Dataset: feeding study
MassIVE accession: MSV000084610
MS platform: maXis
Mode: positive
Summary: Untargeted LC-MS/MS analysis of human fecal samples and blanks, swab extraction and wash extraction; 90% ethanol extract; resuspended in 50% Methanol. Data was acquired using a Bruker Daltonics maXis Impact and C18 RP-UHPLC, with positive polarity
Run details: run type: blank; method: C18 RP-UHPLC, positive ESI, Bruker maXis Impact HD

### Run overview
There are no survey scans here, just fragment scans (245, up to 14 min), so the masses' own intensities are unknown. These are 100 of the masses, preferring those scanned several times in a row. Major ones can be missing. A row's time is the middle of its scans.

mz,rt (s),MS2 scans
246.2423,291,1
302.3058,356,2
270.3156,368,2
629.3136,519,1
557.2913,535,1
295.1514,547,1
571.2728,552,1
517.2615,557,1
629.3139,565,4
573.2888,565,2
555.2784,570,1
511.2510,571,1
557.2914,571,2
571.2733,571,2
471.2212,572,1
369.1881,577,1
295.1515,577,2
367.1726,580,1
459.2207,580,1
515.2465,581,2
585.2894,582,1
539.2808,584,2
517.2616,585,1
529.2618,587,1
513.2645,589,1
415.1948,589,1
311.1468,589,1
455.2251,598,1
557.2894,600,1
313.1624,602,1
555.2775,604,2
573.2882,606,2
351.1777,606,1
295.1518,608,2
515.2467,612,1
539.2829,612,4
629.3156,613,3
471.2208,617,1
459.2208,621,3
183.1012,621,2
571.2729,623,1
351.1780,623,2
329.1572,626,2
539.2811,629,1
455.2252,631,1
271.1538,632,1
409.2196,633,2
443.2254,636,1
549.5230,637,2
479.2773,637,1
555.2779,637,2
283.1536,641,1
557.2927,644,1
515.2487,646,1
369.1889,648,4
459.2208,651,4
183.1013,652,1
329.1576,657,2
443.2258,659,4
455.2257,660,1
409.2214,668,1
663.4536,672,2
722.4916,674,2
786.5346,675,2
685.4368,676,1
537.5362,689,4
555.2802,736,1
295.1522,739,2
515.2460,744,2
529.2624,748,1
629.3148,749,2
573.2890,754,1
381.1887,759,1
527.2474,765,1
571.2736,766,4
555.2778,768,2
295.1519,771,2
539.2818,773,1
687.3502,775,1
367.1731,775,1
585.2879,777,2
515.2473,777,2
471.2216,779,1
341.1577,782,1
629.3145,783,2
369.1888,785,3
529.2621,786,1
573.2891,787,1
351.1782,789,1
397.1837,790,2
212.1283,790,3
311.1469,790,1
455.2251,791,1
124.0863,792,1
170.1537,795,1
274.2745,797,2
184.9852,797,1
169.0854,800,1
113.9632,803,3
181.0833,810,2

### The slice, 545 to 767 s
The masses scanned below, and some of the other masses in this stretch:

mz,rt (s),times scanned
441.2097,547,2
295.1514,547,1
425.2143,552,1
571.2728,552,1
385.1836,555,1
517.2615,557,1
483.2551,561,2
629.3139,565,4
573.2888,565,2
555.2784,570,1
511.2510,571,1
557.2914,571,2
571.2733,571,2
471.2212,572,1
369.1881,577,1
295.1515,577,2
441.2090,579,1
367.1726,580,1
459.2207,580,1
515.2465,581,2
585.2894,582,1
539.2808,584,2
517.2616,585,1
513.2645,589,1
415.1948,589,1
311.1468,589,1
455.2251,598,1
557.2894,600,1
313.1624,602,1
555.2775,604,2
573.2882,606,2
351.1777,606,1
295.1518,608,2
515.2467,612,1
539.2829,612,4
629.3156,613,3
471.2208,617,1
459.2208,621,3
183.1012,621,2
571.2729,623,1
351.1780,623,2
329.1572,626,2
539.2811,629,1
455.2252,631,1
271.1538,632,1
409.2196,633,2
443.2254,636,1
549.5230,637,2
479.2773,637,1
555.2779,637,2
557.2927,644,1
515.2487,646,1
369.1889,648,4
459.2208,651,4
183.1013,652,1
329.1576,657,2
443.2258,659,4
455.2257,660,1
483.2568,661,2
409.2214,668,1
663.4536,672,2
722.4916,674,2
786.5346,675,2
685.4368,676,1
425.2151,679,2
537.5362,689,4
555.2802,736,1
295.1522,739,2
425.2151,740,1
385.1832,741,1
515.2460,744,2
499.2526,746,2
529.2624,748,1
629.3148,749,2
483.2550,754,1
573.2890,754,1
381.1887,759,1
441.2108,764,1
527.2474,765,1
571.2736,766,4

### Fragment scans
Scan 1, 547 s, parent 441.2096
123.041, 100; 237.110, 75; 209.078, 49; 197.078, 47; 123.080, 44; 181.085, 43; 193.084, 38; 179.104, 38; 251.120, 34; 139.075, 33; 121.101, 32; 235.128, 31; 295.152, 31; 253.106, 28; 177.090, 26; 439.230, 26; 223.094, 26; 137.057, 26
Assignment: No confident formula. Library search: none.

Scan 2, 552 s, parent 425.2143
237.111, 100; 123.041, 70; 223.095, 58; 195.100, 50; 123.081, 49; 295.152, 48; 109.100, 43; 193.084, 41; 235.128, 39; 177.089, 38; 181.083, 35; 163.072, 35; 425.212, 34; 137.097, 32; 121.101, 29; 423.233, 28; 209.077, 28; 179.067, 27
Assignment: Likely formula C20H34O8 ([M+Na]+, ion C20H34NaO8+). This scan alone may not settle the call.

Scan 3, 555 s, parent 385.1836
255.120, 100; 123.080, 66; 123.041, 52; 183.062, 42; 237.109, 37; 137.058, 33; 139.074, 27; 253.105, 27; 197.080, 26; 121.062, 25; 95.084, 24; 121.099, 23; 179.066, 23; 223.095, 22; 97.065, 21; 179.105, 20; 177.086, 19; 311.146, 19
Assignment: Candidate ion formulas, none certain: C17H30NaO8+, score 0.08. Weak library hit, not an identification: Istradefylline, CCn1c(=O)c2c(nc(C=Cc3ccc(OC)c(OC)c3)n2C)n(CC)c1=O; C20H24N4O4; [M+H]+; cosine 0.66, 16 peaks.

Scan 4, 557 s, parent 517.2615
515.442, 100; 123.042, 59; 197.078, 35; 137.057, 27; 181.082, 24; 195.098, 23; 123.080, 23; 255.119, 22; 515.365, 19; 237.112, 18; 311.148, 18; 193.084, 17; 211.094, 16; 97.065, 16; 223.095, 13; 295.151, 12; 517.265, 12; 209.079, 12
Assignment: No confident formula. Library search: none.

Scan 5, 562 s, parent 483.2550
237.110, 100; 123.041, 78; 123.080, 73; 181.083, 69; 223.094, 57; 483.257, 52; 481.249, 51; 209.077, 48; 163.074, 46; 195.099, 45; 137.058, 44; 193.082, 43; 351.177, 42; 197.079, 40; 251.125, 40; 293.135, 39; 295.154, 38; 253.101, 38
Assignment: Candidate ion formulas, none certain: C23H40NaO9+, score 0.12. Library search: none.

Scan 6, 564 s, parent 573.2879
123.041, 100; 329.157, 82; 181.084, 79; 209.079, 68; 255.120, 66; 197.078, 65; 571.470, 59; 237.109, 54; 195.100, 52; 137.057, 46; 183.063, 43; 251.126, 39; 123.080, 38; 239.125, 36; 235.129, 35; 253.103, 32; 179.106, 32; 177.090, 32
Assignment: Candidate ion formulas, none certain: C26H46NaO12+, score 0.09. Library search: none.

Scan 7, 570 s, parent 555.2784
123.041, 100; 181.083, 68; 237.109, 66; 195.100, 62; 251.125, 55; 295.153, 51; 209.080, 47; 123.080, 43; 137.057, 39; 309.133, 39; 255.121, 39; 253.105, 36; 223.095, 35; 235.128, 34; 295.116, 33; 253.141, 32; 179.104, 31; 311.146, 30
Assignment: Candidate ion formulas, none certain: C26H44NaO11+, score 0.12. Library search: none.

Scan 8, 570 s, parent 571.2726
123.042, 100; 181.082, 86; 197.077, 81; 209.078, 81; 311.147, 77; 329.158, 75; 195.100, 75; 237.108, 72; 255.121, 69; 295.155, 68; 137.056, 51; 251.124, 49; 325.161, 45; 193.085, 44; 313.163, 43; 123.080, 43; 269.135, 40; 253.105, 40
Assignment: Candidate ion formulas, none certain: C26H44NaO12+, score 0.12. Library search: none.

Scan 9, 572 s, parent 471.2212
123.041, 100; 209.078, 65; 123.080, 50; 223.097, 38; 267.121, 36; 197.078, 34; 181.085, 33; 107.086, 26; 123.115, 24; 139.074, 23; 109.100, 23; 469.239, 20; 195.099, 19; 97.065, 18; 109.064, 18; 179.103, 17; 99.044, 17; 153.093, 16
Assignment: Small ions: 107.086 C8H11+. Candidate ion formulas, none certain: C21H36NaO10+, score 0.14. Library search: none.

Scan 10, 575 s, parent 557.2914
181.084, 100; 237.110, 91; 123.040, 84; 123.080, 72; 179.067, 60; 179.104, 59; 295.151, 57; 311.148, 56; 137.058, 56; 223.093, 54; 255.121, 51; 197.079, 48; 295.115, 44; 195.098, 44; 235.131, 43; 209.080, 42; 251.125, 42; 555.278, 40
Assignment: Candidate ion formulas, none certain: C26H46NaO11+, score 0.10. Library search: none.

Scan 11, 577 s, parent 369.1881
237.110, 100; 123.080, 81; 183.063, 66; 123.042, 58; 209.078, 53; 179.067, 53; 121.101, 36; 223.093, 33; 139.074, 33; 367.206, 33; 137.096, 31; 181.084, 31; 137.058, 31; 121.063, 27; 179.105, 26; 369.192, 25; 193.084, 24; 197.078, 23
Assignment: Ion formula probably C17H30NaO7+. This scan alone may not settle the call.

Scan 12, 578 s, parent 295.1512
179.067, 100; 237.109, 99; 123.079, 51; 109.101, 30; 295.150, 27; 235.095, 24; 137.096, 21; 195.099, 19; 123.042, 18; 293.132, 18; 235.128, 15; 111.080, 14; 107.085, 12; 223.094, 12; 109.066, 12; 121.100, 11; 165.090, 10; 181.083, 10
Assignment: Candidate ion formulas, none certain: C14H24NaO5+, score 0.10; C14H22F3O3+, score 0.10. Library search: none.

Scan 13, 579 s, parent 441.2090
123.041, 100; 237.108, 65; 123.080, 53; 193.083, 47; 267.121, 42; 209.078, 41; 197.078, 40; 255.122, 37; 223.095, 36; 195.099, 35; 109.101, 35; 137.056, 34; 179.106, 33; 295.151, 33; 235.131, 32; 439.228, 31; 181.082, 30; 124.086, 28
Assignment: Ion formula probably C20H34NaO9+. This scan alone may not settle the call.

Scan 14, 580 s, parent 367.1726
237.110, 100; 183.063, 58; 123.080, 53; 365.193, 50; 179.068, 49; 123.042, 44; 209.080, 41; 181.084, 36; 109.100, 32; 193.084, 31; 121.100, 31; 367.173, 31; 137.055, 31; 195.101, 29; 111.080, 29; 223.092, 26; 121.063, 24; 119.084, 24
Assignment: Ion formula probably C17H28NaO7+. This spectrum alone may not be enough to confirm it.

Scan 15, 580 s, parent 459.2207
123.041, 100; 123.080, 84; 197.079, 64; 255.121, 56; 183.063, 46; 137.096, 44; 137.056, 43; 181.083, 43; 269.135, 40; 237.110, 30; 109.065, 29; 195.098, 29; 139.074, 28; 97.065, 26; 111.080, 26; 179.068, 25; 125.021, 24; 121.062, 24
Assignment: Candidate ion formulas, none certain: C20H36NaO10+, score 0.12. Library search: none.

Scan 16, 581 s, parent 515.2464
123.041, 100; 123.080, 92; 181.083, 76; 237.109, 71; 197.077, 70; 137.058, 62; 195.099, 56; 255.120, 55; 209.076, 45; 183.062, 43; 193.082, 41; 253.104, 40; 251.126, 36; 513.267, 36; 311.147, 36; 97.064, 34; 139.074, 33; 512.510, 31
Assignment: Ion formula probably C21H35N6O9+. This spectrum alone may not be enough to confirm it.

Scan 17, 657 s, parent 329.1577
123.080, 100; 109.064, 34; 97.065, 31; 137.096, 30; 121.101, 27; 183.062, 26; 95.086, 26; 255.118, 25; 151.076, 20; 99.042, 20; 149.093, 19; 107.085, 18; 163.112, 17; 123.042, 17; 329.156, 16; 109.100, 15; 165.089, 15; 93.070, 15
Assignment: Precursor loses C6H12O6 to 149.093. Small ions: 95.086 C7H11+. No confident formula. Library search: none.

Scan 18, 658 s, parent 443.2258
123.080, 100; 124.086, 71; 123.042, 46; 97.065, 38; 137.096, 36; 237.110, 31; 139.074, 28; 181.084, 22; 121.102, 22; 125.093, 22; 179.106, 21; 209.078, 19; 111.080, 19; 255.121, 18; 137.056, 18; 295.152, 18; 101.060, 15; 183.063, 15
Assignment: Candidate ion formulas, none certain: C20H36NaO9+, score 0.13. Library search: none.

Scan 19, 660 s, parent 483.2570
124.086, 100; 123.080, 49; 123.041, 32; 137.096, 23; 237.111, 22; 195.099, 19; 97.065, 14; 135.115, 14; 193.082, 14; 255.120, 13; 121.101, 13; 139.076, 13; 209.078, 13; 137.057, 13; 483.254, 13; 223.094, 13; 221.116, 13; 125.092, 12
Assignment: Candidate ion formulas, none certain: C23H40NaO9+, score 0.14. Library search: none.

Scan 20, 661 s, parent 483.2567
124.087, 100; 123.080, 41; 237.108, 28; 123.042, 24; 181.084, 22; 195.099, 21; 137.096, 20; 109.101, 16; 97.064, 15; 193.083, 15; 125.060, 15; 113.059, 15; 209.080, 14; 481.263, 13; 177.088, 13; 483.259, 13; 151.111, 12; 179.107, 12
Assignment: Candidate ion formulas, none certain: C23H40NaO9+, score 0.13. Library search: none.

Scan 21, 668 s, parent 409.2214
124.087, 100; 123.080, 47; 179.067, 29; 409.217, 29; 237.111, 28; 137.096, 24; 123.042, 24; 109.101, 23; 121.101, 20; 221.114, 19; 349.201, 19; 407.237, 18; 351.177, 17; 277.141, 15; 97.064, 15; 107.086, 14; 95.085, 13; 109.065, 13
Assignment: Precursor loses C2H4O2 to 349.201. Small ions: 107.086 C8H11+. No confident formula. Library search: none.

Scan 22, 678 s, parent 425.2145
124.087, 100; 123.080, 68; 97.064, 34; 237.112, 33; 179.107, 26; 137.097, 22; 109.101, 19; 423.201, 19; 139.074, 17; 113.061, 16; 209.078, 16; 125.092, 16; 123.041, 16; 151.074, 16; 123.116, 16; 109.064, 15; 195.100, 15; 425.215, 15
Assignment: Ion formula probably C20H34NaO8+. This spectrum alone may not be enough to confirm it.

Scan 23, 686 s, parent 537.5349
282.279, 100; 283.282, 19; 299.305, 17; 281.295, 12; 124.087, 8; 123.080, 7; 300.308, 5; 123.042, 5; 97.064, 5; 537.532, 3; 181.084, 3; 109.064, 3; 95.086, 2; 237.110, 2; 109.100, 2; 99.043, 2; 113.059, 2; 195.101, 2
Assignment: [M+H]+ of C34H68N2O2; a weak lead is N-[2-(hexadecanoylamino)ethyl]hexadecanamide, CCCCCCCCCCCCCCCC(=O)NCCNC(=O)CCCCCCCCCCCCCCC or something close to it. Likely class: Fatty Acyls.

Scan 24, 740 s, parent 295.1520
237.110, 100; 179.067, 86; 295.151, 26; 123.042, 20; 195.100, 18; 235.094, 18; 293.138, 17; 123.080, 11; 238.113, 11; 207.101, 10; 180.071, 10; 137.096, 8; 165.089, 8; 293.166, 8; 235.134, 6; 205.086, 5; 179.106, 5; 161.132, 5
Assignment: Ion formula probably C14H24NaO5+.
Ranked candidates for C14H24O5 [M+Na]+:
1,2-bis[(4S)-2,2-dimethyl-1,3-dioxolan-4-yl]but-3-en-2-ol, C=CC(O)(CC1COC(C)(C)O1)C1COC(C)(C)O1 0.16
not listed 0.84

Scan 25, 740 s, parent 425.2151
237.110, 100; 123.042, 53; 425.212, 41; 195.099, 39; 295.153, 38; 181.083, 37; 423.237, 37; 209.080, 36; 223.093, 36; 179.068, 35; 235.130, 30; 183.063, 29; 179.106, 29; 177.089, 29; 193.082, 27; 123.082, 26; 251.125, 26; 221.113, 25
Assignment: Likely formula C20H34O8 ([M+Na]+, ion C20H34NaO8+).

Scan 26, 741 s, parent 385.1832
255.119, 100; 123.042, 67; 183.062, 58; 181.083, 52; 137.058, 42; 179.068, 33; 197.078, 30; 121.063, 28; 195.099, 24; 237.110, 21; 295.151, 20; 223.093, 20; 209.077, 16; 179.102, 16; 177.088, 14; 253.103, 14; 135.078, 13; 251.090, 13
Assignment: Ion formula probably C17H30NaO8+.

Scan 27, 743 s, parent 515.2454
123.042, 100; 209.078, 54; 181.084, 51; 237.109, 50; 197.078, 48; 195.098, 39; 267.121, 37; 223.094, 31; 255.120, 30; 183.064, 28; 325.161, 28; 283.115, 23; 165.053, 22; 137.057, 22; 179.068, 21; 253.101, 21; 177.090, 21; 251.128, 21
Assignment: Ion formula probably C21H35N6O9+. This spectrum alone may not be enough to confirm it.

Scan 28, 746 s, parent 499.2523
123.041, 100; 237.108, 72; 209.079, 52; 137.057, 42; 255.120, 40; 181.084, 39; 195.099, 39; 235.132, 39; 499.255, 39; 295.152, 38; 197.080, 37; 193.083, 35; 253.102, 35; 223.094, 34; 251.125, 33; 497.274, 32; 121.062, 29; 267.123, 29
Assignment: Candidate ion formulas, none certain: C23H40NaO10+, score 0.11. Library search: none.

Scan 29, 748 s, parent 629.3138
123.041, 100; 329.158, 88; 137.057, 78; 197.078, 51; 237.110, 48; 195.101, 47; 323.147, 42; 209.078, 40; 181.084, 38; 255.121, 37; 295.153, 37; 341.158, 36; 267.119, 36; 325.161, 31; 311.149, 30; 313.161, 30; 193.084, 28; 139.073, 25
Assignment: Candidate ion formulas, none certain: C29H50NaO13+, score 0.11. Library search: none.

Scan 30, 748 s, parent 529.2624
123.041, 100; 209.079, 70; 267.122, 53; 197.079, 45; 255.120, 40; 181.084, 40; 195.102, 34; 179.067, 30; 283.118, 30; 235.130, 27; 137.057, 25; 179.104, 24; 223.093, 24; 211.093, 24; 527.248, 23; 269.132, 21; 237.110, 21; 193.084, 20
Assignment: Candidate ion formulas, none certain: C24H42NaO11+, score 0.11. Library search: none.

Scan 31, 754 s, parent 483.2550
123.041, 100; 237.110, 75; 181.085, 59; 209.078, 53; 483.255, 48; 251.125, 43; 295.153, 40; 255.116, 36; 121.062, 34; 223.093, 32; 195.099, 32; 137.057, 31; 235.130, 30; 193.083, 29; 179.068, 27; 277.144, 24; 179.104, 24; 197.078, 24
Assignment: Candidate ion formulas, none certain: C23H40NaO9+, score 0.10. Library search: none.

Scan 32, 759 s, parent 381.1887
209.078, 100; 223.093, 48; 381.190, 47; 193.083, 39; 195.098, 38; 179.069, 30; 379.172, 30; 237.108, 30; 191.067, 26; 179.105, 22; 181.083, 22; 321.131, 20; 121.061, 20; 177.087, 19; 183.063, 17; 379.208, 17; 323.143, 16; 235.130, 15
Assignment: Likely formula C18H30O7 ([M+Na]+, ion C18H30NaO7+). This scan alone may not settle the call.

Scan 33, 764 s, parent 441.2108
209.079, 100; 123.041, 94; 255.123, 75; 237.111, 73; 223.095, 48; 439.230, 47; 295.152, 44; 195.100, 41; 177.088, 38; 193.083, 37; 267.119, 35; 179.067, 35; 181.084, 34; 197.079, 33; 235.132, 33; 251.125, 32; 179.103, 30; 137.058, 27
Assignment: Likely formula C20H34O9 ([M+Na]+, ion C20H34NaO9+). This scan alone may not settle the call.

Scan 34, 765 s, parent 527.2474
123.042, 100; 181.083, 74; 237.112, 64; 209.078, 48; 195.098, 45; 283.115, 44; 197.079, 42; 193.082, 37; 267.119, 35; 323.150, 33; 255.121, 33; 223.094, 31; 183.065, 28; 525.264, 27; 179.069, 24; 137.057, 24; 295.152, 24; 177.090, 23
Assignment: Candidate ion formulas, none certain: C24H40NaO11+, score 0.11. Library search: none.

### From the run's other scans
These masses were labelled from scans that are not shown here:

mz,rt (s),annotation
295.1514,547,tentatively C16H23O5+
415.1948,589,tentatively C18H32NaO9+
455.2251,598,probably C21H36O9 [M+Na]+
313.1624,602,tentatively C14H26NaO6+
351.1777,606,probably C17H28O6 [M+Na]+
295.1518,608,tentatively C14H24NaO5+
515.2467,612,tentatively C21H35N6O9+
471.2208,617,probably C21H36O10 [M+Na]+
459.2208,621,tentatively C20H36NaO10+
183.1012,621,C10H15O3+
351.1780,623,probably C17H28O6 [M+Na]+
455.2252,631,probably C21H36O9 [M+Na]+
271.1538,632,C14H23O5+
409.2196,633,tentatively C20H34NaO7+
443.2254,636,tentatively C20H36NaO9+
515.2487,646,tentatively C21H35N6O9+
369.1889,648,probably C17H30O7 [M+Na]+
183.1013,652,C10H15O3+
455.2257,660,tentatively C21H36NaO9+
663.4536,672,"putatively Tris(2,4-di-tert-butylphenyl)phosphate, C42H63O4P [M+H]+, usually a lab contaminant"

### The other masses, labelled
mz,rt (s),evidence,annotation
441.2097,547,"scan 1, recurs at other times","unassigned (perhaps background, or a peak's tail)"
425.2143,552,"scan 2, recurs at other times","probably C20H34O8 [M+Na]+ (perhaps background, or a peak's tail)"
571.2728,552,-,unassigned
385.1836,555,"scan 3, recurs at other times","unassigned (perhaps background, or a peak's tail)"
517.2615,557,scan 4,unassigned
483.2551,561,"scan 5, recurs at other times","unassigned (perhaps background, or a peak's tail)"
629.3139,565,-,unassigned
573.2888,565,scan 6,unassigned
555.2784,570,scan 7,unassigned
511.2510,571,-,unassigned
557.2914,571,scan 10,unassigned
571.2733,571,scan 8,unassigned
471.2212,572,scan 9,unassigned
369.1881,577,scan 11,tentatively C17H30NaO7+
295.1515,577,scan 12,unassigned
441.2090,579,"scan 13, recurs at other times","tentatively C20H34NaO9+ (perhaps background, or a peak's tail)"
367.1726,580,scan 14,tentatively C17H28NaO7+
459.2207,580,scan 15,unassigned
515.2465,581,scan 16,tentatively C21H35N6O9+
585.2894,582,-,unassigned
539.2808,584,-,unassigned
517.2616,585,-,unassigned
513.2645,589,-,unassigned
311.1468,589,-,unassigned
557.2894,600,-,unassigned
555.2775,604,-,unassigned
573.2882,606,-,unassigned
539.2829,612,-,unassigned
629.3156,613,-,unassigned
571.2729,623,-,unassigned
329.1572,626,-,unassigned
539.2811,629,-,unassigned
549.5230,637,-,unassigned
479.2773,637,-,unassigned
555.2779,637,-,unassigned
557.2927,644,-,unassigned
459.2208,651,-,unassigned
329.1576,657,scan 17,unassigned
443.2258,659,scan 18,unassigned
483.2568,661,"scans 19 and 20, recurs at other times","unassigned (perhaps background, or a peak's tail)"
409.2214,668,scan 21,unassigned
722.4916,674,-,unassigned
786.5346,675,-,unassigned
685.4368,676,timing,"probably [M+Na]+ of the molecule that gives 663.4536 (putatively Tris(2,4-di-tert-butylphenyl)phosphate), usually a lab contaminant"
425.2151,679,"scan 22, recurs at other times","tentatively C20H34NaO8+ (perhaps background, or a peak's tail)"
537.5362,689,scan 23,"tentatively N-[2-(hexadecanoylamino)ethyl]hexadecanamide or an isomer, C34H68N2O2 [M+H]+, usually a lab contaminant"
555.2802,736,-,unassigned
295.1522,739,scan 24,tentatively C14H24NaO5+
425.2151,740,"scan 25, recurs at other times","probably C20H34O8 [M+Na]+ (perhaps background, or a peak's tail)"
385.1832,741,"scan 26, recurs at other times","tentatively C17H30NaO8+ (perhaps background, or a peak's tail)"
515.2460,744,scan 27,tentatively C21H35N6O9+
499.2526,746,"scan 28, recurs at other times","unassigned (perhaps background, or a peak's tail)"
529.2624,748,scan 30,unassigned
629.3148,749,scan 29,unassigned
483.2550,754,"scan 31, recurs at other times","unassigned (perhaps background, or a peak's tail)"
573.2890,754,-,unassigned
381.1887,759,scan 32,probably C18H30O7 [M+Na]+
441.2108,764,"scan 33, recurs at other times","probably C20H34O9 [M+Na]+ (perhaps background, or a peak's tail)"
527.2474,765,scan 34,unassigned
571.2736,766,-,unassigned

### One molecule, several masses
- At 672 s, 2 masses probably come from one molecule, putatively Tris(2,4-di-tert-butylphenyl)phosphate (C42H63O4P), usually a lab contaminant: 663.4536 [M+H]+ and 685.4368 [M+Na]+.